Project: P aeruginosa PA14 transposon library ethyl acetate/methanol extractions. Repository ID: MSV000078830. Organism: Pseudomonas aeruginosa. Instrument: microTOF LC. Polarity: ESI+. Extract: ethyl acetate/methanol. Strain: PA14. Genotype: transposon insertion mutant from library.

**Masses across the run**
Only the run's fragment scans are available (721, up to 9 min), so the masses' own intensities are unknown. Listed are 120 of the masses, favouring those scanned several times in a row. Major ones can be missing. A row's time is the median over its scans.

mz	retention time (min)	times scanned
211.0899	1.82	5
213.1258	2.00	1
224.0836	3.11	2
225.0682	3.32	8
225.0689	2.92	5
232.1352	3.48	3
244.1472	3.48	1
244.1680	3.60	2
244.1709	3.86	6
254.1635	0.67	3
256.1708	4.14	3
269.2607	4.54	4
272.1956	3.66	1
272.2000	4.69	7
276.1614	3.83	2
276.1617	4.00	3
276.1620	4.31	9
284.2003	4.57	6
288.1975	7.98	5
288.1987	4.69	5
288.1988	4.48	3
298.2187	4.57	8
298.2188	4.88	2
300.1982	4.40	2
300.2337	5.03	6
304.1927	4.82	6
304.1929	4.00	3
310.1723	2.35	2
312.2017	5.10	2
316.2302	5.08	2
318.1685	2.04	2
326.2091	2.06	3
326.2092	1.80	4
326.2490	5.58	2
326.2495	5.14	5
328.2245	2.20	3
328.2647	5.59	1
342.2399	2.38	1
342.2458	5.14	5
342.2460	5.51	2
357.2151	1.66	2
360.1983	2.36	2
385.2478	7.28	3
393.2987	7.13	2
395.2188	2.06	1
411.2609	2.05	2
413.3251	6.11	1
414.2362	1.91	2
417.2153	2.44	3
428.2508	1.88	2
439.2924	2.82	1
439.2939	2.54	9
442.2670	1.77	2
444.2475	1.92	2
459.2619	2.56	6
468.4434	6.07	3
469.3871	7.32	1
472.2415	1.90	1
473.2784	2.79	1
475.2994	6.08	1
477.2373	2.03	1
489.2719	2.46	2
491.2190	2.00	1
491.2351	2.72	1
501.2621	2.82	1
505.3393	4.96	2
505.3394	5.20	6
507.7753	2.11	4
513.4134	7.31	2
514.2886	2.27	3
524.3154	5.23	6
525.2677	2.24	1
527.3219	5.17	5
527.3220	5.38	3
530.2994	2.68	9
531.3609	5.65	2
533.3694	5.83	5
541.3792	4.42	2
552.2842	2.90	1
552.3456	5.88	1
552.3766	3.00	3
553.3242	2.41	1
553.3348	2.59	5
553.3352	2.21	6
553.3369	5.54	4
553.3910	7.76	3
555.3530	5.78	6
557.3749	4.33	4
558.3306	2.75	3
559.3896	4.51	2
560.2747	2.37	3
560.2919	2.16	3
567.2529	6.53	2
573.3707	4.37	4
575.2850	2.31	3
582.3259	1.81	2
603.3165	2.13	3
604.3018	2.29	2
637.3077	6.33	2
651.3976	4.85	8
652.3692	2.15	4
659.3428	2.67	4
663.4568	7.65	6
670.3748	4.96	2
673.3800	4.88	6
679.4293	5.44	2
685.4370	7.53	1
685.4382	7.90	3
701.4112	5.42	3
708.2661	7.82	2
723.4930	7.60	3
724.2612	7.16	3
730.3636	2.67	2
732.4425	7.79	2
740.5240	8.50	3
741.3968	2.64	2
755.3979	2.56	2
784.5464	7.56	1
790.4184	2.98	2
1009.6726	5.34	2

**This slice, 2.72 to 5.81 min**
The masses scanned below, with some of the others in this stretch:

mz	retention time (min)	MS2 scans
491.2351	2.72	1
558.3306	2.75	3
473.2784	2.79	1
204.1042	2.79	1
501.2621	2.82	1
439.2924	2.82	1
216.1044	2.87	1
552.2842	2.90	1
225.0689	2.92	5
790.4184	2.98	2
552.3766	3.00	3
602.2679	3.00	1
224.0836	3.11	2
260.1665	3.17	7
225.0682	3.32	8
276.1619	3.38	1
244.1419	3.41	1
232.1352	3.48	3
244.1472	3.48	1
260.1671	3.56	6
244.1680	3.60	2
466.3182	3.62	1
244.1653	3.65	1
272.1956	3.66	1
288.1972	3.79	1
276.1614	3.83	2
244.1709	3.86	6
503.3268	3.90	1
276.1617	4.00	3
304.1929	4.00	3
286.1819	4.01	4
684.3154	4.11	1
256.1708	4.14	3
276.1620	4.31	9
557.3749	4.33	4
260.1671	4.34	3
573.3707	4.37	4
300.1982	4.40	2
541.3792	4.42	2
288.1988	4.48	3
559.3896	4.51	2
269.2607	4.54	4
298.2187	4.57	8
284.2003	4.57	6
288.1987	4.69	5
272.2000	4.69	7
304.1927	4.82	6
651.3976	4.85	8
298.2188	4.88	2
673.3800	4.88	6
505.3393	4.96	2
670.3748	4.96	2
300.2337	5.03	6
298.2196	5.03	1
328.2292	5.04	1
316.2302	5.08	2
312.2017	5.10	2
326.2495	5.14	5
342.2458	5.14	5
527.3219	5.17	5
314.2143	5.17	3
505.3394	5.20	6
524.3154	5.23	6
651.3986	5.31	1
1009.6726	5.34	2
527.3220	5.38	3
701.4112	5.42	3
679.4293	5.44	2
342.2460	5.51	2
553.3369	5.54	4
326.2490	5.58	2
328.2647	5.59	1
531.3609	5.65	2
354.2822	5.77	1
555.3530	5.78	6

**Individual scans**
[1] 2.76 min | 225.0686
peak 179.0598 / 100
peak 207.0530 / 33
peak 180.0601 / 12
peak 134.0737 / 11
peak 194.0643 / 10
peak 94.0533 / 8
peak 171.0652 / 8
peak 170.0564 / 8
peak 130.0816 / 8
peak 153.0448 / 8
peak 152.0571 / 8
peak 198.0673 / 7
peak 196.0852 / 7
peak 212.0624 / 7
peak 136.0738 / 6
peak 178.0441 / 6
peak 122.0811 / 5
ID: Likely phenazine-1-carboxylic acid, O=C(O)c1cccc2nc3ccccc3nc12 (C13H8N2O2, [M+H]+). A better scan would help confirm this. Estimated probability 0.80.
Peaks: m/z 179.0598 C12H7N2+; m/z 207.0530 C13H7N2O+
Possible structures for C13H8N2O2 [M+H]+ (probability): phenazine-1-carboxylic acid, O=C(O)c1cccc2nc3ccccc3nc12 (80%); not listed (20%)

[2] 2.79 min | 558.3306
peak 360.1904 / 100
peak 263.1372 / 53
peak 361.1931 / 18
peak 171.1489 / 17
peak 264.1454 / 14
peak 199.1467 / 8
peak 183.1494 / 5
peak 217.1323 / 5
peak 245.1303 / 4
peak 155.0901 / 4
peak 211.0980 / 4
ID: Likely CC(C)C(N)C(=O)NC(C(=O)N1CCCC1C(=O)N1CCCC1C(=O)NC(Cc1ccccc1)C(=O)O)C(C)C or a close isomer (C29H43N5O6, [M+H]+). Estimated probability 0.76. Likely class: Polypeptides.
Peaks: m/z 171.1489 C9H19N2O+; m/z 183.1494 C10H19N2O+; m/z 199.1467 C15H19+; m/z 217.1323 C13H17N2O+

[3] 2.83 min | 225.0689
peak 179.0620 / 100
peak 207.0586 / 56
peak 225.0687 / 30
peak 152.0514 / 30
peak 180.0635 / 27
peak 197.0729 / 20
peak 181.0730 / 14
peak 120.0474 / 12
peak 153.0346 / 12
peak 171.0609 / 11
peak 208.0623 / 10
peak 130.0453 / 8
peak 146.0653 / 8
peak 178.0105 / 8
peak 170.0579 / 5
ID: [M+H]+ of C13H8N2O2: phenazine-1-carboxylic acid, O=C(O)c1cccc2nc3ccccc3nc12.

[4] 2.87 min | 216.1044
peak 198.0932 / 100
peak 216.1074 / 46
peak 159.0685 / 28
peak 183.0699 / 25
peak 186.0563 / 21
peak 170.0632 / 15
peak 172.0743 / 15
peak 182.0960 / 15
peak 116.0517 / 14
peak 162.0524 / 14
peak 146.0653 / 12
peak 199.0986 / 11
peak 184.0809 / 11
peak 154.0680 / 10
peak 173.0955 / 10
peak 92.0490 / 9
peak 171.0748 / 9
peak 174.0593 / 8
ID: Best ion formula, uncertain: C13H14NO2+. Estimated probability 0.59.
Peaks: m/z 92.0490 C6H6N+; m/z 172.0743 C11H10NO+; m/z 173.0955 C12H13O+; m/z 186.0563 C11H8NO2+; m/z 198.0932 C13H12NO+

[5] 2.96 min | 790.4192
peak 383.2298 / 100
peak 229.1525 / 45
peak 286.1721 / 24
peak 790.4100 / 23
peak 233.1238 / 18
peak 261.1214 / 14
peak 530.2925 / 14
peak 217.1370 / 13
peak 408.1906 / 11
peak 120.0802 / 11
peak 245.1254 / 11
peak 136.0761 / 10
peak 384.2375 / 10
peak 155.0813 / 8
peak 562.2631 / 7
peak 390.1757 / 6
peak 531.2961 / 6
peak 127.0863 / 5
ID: Best ion formula, uncertain: C41H56N7O9+. A better scan would help confirm this. Estimated probability 0.72.
Peaks: m/z 120.0802 C8H10N+; m/z 127.0863 C6H11N2O+; m/z 136.0761 C8H10NO+; m/z 155.0813 C7H11N2O2+; m/z 229.1525 C11H21N2O3+; m/z 233.1238 C8H17N4O4+; m/z 245.1254 C9H17N4O4+; m/z 286.1721 C8H24N5O6+; m/z 790.4100 C41H56N7O9+ precursor
Possible structures for C41H55N7O9 [M+H]+ (probability): CCC(C)C(NC(=O)C1CCCN1C(=O)CNC(=O)C1CCCN1C(=O)C(Cc1ccccc1)NC(=O)C1CCCN1C(=O)C(N)Cc1ccc(O)cc1)C(=O)O (42%); not listed (58%)

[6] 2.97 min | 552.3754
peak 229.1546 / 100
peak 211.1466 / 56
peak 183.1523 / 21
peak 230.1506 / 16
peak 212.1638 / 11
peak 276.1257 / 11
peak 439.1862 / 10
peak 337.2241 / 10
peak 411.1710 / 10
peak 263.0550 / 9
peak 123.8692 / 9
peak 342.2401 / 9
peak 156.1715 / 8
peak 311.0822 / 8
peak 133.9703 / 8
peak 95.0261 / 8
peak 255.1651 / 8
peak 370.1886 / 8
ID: Best ion formula, uncertain: C28H50N5O6+. Estimated probability 0.58.
Peaks: m/z 133.9703 C2NO6+; m/z 212.1638 C12H22NO2+; m/z 229.1546 C11H21N2O3+; m/z 230.1506 C10H20N3O3+; m/z 255.1651 C8H23N4O5+; m/z 337.2241 C17H29N4O3+
Possible structures for C28H49N5O6 [M+H]+ (probability): CCC(C)C(N)C(=O)N1CCCC1C(=O)NC(C(=O)N1CCCC1C(=O)NC(C(=O)O)C(C)CC)C(C)CC (in silico) (11%); not listed (89%)

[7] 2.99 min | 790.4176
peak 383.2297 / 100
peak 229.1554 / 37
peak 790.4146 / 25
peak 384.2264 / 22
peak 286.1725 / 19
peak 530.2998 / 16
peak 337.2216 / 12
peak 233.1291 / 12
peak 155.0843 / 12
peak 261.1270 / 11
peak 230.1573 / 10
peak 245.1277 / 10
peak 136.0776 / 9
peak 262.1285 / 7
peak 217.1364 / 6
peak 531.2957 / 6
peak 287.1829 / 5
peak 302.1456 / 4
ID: [M+H]+ of C41H55N7O9; a weak lead is CCC(C)C(NC(=O)C1CCCN1C(=O)CNC(=O)C1CCCN1C(=O)C(Cc1ccccc1)NC(=O)C1CCCN1C(=O)C(N)Cc1ccc(O)cc1)C(=O)O or something close to it. Estimated probability 0.68.
Peaks: m/z 136.0776 C8H10NO+; m/z 155.0843 C12H11+; m/z 229.1554 C11H21N2O3+; m/z 233.1291 C13H17N2O2+; m/z 245.1277 C14H17N2O2+; m/z 261.1270 C19H17O+; m/z 286.1725 C8H24N5O6+; m/z 790.4146 C41H56N7O9+ precursor

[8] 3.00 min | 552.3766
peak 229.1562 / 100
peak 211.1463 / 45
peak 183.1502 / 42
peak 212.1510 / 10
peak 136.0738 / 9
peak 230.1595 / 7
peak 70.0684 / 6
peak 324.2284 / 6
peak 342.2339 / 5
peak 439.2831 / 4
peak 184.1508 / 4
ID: Ion C28H50N5O6+, likely [M+H]+ of C28H49N5O6; structure open. Estimated probability 0.78.
Peaks: m/z 183.1502 C10H19N2O+; m/z 324.2284 C17H30N3O3+; m/z 342.2339 C12H32N5O6+
Possible structures for C28H49N5O6 [M+H]+ (probability): CC(C)CC(N)C(=O)N1CCCC1C(=O)NC(CC(C)C)C(=O)N1CCCC1C(=O)NC(CC(C)C)C(=O)O (15%); CCC(C)C(N)C(=O)N1CCCC1C(=O)NC(C(=O)N1CCCC1C(=O)NC(C(=O)O)C(C)CC)C(C)CC (in silico) (3%); not listed (82%)

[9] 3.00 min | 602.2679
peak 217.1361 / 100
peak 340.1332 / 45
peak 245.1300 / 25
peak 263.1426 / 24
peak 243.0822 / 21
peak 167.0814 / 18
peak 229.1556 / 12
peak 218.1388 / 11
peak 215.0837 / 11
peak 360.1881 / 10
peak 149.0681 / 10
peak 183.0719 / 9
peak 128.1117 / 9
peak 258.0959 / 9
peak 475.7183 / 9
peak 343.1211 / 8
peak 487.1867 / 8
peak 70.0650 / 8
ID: Ion C29H40N5O7S+, likely [M+H]+ of C29H39N5O7S; structure open. A better scan would help confirm this. Estimated probability 0.87.
Peaks: m/z 70.0650 C4H8N+; m/z 167.0814 C8H11N2O2+; m/z 229.1556 C11H21N2O3+; m/z 487.1867 C25H31N2O6S+
Possible structures for C29H39N5O7S [M+H]+ (probability): CSCCC(NC(=O)C1CCC(=O)N1)C(=O)N1CCCC1C(=O)NC(Cc1ccccc1)C(=O)N1CCCC1C(=O)O (in silico) (18%); not listed (82%)

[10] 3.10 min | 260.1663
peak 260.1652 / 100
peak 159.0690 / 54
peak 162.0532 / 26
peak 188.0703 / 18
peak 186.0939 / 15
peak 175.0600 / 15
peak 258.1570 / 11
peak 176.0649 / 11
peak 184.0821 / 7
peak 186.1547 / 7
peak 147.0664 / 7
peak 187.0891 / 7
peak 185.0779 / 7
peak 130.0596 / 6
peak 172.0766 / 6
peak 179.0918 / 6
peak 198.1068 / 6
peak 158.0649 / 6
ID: Ion C16H22NO2+, likely [M+H]+ of C16H21NO2; structure open. Estimated probability 0.74.
Peaks: m/z 162.0532 C9H8NO2+; m/z 172.0766 C11H10NO+; m/z 188.0703 C11H10NO2+; m/z 260.1652 C16H22NO2+ precursor

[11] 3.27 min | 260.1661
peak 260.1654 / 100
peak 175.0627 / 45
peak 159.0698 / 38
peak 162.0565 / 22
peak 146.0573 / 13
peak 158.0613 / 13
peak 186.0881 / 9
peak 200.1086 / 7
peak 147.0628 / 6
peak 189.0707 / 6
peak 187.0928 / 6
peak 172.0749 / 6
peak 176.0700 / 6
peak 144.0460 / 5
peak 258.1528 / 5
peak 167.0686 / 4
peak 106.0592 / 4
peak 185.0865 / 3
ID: Probably not a sample metabolite as such: calcium adduct ion, CaC15H26N+. Estimated probability 0.70.

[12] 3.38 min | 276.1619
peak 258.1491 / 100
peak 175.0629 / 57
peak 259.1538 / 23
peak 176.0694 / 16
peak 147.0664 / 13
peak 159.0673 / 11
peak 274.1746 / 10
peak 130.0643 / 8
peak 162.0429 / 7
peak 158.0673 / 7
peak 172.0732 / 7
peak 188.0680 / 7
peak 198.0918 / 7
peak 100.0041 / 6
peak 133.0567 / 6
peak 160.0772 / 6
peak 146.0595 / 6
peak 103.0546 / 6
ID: Best ion formula, uncertain: C16H22NO3+. Estimated probability 0.88.
Peaks: m/z 100.0041 C3H2NO3+; m/z 103.0546 C8H7+; m/z 130.0643 C9H8N+; m/z 146.0595 C9H8NO+; m/z 160.0772 C10H10NO+; m/z 176.0694 C10H10NO2+; m/z 198.0918 C13H12NO+; m/z 258.1491 C16H20NO2+
Possible structures for C16H21NO3 [M+H]+ (probability): Annotine, CC12CC34C5CCCN3CC=CC4(O)C1CC5OC2=O (8%); 3-cyclohexyl-3-hydroxy-5-methoxy-7-methyl-1H-indol-2-one, COc1cc(C)c2c(c1)C(O)(C1CCCCC1)C(=O)N2 (3%); not listed (89%)

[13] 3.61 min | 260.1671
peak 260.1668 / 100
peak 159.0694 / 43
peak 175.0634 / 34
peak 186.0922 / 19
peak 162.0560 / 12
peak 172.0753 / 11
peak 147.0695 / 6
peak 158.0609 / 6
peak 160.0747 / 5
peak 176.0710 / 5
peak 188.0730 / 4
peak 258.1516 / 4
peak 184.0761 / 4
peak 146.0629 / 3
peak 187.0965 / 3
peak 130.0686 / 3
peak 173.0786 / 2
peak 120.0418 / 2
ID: Probably not a sample metabolite as such: calcium adduct ion, CaC15H26N+. Estimated probability 0.70.

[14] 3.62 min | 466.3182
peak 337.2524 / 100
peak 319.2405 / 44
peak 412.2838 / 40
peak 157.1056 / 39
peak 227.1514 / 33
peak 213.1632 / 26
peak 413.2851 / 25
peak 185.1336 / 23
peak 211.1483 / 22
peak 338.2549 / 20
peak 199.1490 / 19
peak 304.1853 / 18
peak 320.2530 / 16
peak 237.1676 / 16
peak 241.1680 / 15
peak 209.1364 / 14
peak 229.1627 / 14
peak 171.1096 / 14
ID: Likely glycocholic acid, CC(CCC(=O)NCC(=O)O)C1CCC2C3C(O)CC4CC(O)CCC4(C)C3CC(O)C12C (C26H43NO6, [M+H]+). Estimated probability 0.78. Likely class: Steroids and steroid derivatives.
Peaks: m/z 185.1336 C14H17+; m/z 199.1490 C15H19+; m/z 209.1364 C9H21O5+; m/z 211.1483 C16H19+; m/z 213.1632 C16H21+; m/z 237.1676 C11H25O5+; m/z 319.2405 C24H31+; m/z 337.2524 C24H33O+; m/z 412.2838 C26H38NO3+; m/z 413.2851 C23H41O6+
Possible structures for C26H43NO6 [M+H]+ (probability): glycocholic acid, CC(CCC(=O)NCC(=O)O)C1CCC2C3C(O)CC4CC(O)CCC4(C)C3CC(O)C12C (78%); CC(CCC(=O)NCC(=O)O)C1CCC2C3(O)CCC4CC(O)CCC4(C)C3CC(O)C12C (8%); not listed (14%)

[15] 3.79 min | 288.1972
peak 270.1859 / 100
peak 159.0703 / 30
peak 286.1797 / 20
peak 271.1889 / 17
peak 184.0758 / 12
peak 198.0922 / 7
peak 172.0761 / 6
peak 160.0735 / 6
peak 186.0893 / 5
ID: Best ion formula, uncertain: C18H26NO2+. A better scan would help confirm this. Estimated probability 0.85.
Peaks: m/z 172.0761 C11H10NO+; m/z 186.0893 C12H12NO+; m/z 270.1859 C18H24NO+

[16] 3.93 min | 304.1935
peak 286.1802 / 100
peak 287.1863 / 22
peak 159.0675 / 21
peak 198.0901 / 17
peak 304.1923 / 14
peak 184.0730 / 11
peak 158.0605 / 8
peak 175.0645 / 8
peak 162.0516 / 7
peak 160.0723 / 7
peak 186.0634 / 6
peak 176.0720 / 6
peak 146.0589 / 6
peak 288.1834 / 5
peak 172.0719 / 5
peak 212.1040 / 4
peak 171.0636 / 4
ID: Best ion formula, uncertain: C18H26NO3+. Estimated probability 0.61.
Peaks: m/z 146.0589 C9H8NO+; m/z 158.0605 C10H8NO+; m/z 176.0720 C10H10NO2+; m/z 286.1802 C18H24NO2+; m/z 304.1923 C18H26NO3+ precursor

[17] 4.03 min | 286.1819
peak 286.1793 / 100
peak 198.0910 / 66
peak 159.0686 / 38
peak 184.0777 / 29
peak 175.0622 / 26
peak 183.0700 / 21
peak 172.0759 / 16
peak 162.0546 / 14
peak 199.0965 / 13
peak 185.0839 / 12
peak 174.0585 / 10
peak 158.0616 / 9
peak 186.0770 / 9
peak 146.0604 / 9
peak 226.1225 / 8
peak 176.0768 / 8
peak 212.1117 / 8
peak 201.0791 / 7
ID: Tentatively 1-hydroxy-2-(non-1-en-1-yl)quinolin-4-one, CCCCCCCC=Cc1cc(=O)c2ccccc2n1O (C18H23NO2, [M+H]+). Estimated probability 0.56. Likely class: Quinolines and derivatives.
Peaks: m/z 146.0604 C9H8NO+; m/z 158.0616 C10H8NO+; m/z 162.0546 C9H8NO2+; m/z 172.0759 C11H10NO+; m/z 184.0777 C12H10NO+; m/z 198.0910 C13H12NO+; m/z 226.1225 C15H16NO+; m/z 286.1793 C18H24NO2+ precursor
Possible structures for C18H23NO2 [M+H]+ (probability): 1-hydroxy-2-(non-1-en-1-yl)quinolin-4-one, CCCCCCCC=Cc1cc(=O)c2ccccc2n1O (56%); CCCCCC=CCc1c(C)c(O)c2ccccc2[n+]1[O-] (17%); not listed (27%)

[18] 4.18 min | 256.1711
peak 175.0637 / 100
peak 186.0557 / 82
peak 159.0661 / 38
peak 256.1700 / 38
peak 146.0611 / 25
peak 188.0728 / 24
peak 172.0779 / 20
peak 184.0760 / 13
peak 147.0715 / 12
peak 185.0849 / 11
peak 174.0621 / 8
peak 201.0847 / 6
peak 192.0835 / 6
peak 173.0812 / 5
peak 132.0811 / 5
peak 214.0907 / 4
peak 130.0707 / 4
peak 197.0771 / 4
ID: Probably not a sample metabolite as such: calcium adduct ion, CaC13H28O2+. Estimated probability 0.89.

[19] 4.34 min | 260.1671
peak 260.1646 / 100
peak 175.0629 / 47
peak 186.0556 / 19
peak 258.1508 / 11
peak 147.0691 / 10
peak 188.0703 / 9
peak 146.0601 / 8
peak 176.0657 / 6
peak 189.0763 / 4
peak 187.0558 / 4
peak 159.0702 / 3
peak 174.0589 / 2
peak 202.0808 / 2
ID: Tentatively 2-heptyl-3-hydroxy-4(1H)-Quinolone, CCCCCCCc1nc2ccccc2c(O)c1O (C16H21NO2, [M+H]+). Estimated probability 0.52.
Peaks: m/z 146.0601 C9H8NO+; m/z 188.0703 C11H10NO2+; m/z 260.1646 C16H22NO2+ precursor
Possible structures for C16H21NO2 [M+H]+ (probability): 2-heptyl-3-hydroxy-4(1H)-Quinolone, CCCCCCCc1nc2ccccc2c(O)c1O (52%); not listed (48%)

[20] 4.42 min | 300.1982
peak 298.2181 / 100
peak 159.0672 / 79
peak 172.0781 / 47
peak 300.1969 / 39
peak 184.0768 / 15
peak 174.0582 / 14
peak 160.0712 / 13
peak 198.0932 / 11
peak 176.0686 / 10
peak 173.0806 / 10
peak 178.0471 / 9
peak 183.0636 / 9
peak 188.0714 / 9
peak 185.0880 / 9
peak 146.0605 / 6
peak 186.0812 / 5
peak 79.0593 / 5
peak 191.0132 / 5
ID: Probably not a sample metabolite as such: calcium adduct ion, CaC18H30N+. Estimated probability 0.54.

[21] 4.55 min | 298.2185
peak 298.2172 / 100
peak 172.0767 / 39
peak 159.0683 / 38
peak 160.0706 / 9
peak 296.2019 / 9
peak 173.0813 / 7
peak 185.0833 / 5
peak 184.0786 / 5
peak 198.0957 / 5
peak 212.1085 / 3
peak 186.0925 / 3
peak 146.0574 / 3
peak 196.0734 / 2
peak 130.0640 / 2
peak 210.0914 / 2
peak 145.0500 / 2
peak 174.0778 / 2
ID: [M+H]+ of C20H27NO; a weak lead is CCCCCCCCC=CCc1cc(=O)c2ccccc2[nH]1 or something close to it. Estimated probability 0.51. Likely class: Quinolines and derivatives.
Peaks: m/z 130.0640 C9H8N+; m/z 172.0767 C11H10NO+; m/z 186.0925 C12H12NO+; m/z 212.1085 C14H14NO+; m/z 298.2172 C20H28NO+ precursor

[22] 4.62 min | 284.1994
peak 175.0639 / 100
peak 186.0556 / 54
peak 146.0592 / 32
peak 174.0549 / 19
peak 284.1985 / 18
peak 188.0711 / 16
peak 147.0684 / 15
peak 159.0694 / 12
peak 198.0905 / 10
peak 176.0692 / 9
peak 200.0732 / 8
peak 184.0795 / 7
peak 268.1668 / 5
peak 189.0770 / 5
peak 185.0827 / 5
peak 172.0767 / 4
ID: Probably not a sample metabolite as such: calcium adduct ion, CaC13H30N3O+. Estimated probability 0.91.

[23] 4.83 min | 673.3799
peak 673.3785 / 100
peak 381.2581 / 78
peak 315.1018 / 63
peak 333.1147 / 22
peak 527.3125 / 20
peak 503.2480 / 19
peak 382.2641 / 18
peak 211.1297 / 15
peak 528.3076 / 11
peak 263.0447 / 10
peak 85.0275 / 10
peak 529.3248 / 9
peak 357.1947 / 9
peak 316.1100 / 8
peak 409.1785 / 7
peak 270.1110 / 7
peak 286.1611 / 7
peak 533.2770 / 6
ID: [M+Na]+ of C32H58O13; a weak lead is Rha-Rha-C10-C10, CCCCCCCC(CC(=O)O)OC(=O)CC(CCCCCCC)OC1OC(C)C(O)C(O)C1OC1OC(C)C(O)C(O)C1O or something close to it. Estimated probability 0.60.
Peaks: m/z 211.1297 C10H20NaO3+; m/z 357.1947 C18H29O7+; m/z 381.2581 C20H38NaO5+; m/z 409.1785 C19H30NaO8+; m/z 529.3248 C24H49O12+; m/z 673.3785 C32H58NaO13+ precursor

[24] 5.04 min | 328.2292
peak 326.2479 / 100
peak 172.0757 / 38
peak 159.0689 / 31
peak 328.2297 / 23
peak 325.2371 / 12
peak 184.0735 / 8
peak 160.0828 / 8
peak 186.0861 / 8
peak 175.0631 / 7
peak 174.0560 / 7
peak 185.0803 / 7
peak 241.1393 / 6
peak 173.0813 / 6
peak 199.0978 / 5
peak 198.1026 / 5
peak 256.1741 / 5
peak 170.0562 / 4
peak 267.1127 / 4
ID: Ion C21H30NO2+, likely [M+H]+ of C21H29NO2; structure open.

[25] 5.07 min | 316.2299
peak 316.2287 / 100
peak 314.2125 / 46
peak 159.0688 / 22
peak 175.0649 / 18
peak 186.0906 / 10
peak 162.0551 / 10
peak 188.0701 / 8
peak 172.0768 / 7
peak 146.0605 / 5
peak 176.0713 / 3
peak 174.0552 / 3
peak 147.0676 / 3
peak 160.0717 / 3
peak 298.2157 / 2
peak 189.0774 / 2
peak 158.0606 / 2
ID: Ion C20H30NO2+, likely [M+H]+ of C20H29NO2; structure open.

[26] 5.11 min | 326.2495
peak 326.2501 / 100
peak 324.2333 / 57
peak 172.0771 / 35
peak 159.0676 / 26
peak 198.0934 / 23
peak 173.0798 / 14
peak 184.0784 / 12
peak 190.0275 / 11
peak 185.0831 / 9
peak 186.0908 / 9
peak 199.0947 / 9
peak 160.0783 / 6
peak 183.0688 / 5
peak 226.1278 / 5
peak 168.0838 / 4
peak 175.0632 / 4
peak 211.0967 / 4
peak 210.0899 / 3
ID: Ion C22H32NO+, likely [M+H]+ of C22H31NO; structure open.

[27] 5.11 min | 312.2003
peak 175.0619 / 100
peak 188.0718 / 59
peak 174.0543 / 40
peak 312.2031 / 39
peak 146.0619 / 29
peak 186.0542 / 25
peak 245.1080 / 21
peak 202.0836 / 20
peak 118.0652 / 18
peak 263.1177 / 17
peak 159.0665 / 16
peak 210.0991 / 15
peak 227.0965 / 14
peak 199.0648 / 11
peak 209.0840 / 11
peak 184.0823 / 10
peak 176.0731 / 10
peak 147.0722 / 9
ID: Probably not a sample metabolite as such: calcium adduct ion, CaC16H34NS+. Estimated probability 0.58.

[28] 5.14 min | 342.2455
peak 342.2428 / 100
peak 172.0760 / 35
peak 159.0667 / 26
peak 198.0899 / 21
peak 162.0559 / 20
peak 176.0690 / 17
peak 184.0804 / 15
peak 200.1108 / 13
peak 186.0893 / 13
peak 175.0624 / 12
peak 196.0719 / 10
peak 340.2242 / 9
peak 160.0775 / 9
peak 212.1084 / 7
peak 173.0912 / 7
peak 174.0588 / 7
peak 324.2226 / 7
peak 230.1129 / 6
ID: Best ion formula, uncertain: C22H32NO2+. Estimated probability 0.80.
Peaks: m/z 160.0775 C10H10NO+; m/z 162.0559 C9H8NO2+; m/z 172.0760 C11H10NO+; m/z 176.0690 C10H10NO2+; m/z 186.0893 C12H12NO+; m/z 198.0899 C13H12NO+; m/z 212.1084 C14H14NO+; m/z 342.2428 C22H32NO2+ precursor

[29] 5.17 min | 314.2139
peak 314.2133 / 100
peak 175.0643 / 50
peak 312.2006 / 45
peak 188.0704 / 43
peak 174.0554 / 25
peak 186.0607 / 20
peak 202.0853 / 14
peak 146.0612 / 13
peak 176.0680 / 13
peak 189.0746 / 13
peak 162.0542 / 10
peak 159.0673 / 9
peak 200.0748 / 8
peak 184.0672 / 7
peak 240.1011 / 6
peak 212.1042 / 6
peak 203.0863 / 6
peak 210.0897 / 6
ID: Reads as metal adduct ion. Estimated probability 0.77.

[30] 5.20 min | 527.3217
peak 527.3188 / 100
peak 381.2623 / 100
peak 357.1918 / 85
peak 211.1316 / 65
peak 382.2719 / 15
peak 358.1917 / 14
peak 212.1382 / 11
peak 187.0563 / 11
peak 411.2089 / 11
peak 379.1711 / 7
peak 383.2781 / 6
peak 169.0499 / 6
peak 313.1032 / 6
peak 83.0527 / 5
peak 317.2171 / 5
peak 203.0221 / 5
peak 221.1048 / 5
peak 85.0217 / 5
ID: Likely Rha-C10-C10, CCCCCCCC(CC(=O)O)OC(=O)CC(CCCCCCC)OC1OC(C)C(O)C(O)C1O or a close isomer (C26H48O9, [M+Na]+). Estimated probability 0.77. Likely class: Fatty Acyls.
Peaks: m/z 169.0499 C8H9O4+; m/z 527.3188 C26H48NaO9+ precursor

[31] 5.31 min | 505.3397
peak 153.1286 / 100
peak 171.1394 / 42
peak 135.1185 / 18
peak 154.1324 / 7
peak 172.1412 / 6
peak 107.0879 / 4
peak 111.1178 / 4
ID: Appears at about the same time as scan 30, and the two masses fit one molecule, C26H48O9, as [M+Na]+ there and [M+H]+ here. Likely Rha-C10-C10, CCCCCCCC(CC(=O)O)OC(=O)CC(CCCCCCC)OC1OC(C)C(O)C(O)C1O or a close isomer (C26H48O9, [M+H]+). Estimated probability 0.80. Likely class: Fatty Acyls.
Peaks: m/z 111.1178 C8H15+; m/z 135.1185 C10H15+; m/z 153.1286 C10H17O+; m/z 171.1394 C10H19O2+

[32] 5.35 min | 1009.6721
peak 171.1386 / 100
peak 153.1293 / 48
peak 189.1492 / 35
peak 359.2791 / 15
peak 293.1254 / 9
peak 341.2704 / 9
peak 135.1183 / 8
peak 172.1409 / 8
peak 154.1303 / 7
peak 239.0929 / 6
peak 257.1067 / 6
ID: [2M+H]+ of C26H48O9; a weak lead is Rha-C10-C10, CCCCCCCC(CC(=O)O)OC(=O)CC(CCCCCCC)OC1OC(C)C(O)C(O)C1O or something close to it. Estimated probability 0.64. Likely class: Fatty Acyls. This ion alone may not settle the call.
Peaks: m/z 135.1183 C10H15+; m/z 171.1386 C10H19O2+; m/z 189.1492 C10H21O3+; m/z 239.0929 C12H15O5+; m/z 293.1254 C12H21O8+; m/z 341.2704 C20H37O4+; m/z 359.2791 C20H39O5+

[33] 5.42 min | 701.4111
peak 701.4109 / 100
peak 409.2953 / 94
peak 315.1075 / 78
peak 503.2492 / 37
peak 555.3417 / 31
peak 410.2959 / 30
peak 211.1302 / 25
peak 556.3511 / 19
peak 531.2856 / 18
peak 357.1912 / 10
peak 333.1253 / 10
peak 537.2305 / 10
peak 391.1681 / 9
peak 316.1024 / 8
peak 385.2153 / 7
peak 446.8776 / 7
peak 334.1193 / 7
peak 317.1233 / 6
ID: Best ion formula, uncertain: C34H62NaO13+. A better scan would help confirm this. Estimated probability 0.73.
Peaks: m/z 211.1302 C10H20NaO3+; m/z 531.2856 C26H43O11+; m/z 555.3417 C26H51O12+; m/z 701.4109 C34H62NaO13+ precursor

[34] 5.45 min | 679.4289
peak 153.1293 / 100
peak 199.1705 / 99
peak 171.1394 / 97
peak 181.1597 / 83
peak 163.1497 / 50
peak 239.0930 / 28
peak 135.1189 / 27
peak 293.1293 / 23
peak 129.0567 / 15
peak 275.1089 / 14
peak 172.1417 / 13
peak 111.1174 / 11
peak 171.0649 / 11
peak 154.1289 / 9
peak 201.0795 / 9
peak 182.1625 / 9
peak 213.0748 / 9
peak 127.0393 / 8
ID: Ion formula C34H63O13+; adduct and structure open. Estimated probability 0.99. Likely class: Fatty Acyls.
Peaks: m/z 111.1174 C8H15+; m/z 127.0393 C6H7O3+; m/z 163.1497 C12H19+; m/z 171.0649 C8H11O4+; m/z 171.1394 C10H19O2+; m/z 181.1597 C12H21O+; m/z 199.1705 C12H23O2+; m/z 213.0748 C10H13O5+; m/z 239.0930 C12H15O5+; m/z 275.1089 C19H15O2+; m/z 293.1293 C23H17+

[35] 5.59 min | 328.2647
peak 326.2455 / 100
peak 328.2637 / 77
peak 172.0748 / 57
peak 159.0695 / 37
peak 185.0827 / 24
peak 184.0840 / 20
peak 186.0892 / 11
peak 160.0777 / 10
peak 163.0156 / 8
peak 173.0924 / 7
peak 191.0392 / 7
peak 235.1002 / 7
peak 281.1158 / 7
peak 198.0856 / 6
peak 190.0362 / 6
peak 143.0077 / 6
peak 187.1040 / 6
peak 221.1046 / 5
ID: Best ion formula, uncertain: C22H34NO+. A better scan would help confirm this.

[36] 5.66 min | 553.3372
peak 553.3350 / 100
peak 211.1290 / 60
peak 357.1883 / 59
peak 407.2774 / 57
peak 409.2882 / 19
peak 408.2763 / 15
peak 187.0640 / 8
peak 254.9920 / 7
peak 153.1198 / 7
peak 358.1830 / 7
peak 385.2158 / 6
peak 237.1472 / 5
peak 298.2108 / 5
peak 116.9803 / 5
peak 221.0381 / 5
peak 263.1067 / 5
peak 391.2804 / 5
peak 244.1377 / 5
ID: Ion C28H50NaO9+, likely [M+Na]+ of C28H50O9; structure open. Estimated probability 0.89. Likely class: Fatty Acyls. A better scan would help confirm this.
Peaks: m/z 211.1290 C10H20NaO3+; m/z 385.2158 C18H34NaO7+; m/z 391.2804 C22H40NaO4+; m/z 407.2774 C22H40NaO5+; m/z 409.2882 C22H42NaO5+; m/z 553.3350 C28H50NaO9+ precursor
Possible structures for C28H50O9 [M+Na]+ (probability): CCCCCCC=CCC(CC(=O)OC(CCCCCCC)CC(=O)O)OC1OC(C)C(O)C(O)C1O (16%); CCCCCCCC=CC(CC(=O)O)OC(=O)CC(CCCCCCC)OC1OC(C)C(O)C(O)C1O (in silico) (5%); not listed (79%)

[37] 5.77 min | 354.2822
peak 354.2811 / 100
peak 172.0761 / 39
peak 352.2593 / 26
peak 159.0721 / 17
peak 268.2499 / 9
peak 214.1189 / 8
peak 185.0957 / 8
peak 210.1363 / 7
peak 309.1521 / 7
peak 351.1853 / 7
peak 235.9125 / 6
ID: Ion formula C24H36NO+; adduct and structure open. A better scan would help confirm this.

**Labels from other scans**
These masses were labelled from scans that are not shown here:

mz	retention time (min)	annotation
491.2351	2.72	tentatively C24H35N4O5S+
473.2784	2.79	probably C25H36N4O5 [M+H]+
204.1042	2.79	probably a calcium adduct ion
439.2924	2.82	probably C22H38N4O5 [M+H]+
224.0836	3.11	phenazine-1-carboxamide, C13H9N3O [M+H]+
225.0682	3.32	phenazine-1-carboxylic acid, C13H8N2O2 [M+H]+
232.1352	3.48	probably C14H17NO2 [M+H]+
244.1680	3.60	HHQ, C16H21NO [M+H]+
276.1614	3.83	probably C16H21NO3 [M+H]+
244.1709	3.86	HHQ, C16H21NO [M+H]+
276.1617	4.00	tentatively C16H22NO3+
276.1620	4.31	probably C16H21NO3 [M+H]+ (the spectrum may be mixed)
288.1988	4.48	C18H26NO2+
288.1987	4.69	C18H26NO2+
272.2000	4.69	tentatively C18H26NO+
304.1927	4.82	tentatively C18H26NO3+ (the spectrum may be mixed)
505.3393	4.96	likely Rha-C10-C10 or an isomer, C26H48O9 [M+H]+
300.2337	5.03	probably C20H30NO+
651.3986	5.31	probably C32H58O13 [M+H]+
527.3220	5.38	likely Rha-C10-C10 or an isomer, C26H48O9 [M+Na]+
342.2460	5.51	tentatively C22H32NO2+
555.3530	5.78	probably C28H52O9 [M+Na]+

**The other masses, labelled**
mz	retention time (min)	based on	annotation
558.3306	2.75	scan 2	likely CC(C)C(N)C(=O)NC(C(=O)N1CCCC1C(=O)N1CCCC1C(=O)NC(Cc1ccccc1)C(=O)O)C(C)C or an isomer, C29H43N5O6 [M+H]+
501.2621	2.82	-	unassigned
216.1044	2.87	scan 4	tentatively C13H14NO2+
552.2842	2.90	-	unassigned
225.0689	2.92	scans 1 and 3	likely phenazine-1-carboxylic acid, C13H8N2O2 [M+H]+
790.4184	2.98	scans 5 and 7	tentatively CCC(C)C(NC(=O)C1CCCN1C(=O)CNC(=O)C1CCCN1C(=O)C(Cc1ccccc1)NC(=O)C1CCCN1C(=O)C(N)Cc1ccc(O)cc1)C(=O)O or an isomer, C41H55N7O9 [M+H]+
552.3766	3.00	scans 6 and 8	probably C28H49N5O6 [M+H]+
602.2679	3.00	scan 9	probably C29H39N5O7S [M+H]+
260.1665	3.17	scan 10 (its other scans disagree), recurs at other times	probably C16H21NO2 [M+H]+ (perhaps background, or a peak's tail)
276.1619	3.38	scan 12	tentatively C16H22NO3+
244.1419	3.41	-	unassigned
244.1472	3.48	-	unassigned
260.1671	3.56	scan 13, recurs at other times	probably a calcium adduct ion (perhaps background, or a peak's tail)
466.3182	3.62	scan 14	likely glycocholic acid, C26H43NO6 [M+H]+
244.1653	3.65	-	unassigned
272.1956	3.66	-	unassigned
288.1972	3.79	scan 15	tentatively C18H26NO2+
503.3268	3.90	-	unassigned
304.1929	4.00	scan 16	tentatively C18H26NO3+
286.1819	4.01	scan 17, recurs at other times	tentatively 1-hydroxy-2-(non-1-en-1-yl)quinolin-4-one, C18H23NO2 [M+H]+ (perhaps background, or a peak's tail)
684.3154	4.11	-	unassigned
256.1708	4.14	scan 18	probably a calcium adduct ion
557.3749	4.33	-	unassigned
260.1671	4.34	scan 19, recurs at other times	tentatively 2-heptyl-3-hydroxy-4(1H)-Quinolone, C16H21NO2 [M+H]+ (perhaps background, or a peak's tail)
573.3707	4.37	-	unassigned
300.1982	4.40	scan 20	probably a calcium adduct ion
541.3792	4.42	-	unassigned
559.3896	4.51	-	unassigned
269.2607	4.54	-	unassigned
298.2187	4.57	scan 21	tentatively CCCCCCCCC=CCc1cc(=O)c2ccccc2[nH]1 or an isomer, C20H27NO [M+H]+
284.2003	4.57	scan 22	probably a calcium adduct ion
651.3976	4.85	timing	probably [M+H]+ of the molecule that gives 673.3800 (tentatively Rha-Rha-C10-C10 or an isomer)
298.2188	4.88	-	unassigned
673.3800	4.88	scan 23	tentatively Rha-Rha-C10-C10 or an isomer, C32H58O13 [M+Na]+
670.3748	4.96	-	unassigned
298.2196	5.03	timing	probably [M+H-H2O]+ of the molecule that gives 316.2302 (C20H29NO2)
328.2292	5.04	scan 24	probably C21H29NO2 [M+H]+
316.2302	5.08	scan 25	probably C20H29NO2 [M+H]+
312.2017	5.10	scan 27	probably a calcium adduct ion
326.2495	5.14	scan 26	probably C22H31NO [M+H]+
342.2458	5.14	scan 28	tentatively C22H32NO2+
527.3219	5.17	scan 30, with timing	probably [M+Na]+ of the molecule that gives 505.3394 (likely Rha-C10-C10 or an isomer)
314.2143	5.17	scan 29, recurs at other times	probably a metal adduct ion (perhaps background, or a peak's tail)
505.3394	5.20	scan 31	likely Rha-C10-C10 or an isomer, C26H48O9 [M+H]+
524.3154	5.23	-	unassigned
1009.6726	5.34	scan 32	tentatively Rha-C10-C10 or an isomer, C26H48O9 [2M+H]+
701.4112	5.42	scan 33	tentatively C34H62NaO13+
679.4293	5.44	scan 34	C34H63O13+
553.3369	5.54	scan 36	probably C28H50O9 [M+Na]+
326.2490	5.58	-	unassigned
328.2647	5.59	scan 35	tentatively C22H34NO+
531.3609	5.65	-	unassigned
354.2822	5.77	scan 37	probably C24H36NO+

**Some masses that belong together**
- At 4.88 min, 2 masses probably come from one molecule, tentatively Rha-Rha-C10-C10 or an isomer (C32H58O13): 673.3800 [M+Na]+ and 651.3976 [M+H]+.
- At 5.08 min, 2 masses probably come from one molecule, C20H29NO2: 316.2302 [M+H]+ and 298.2196 [M+H-H2O]+.
- At 5.20 min, 2 masses probably come from one molecule, likely Rha-C10-C10 or an isomer (C26H48O9): 505.3394 [M+H]+ and 527.3219 [M+Na]+.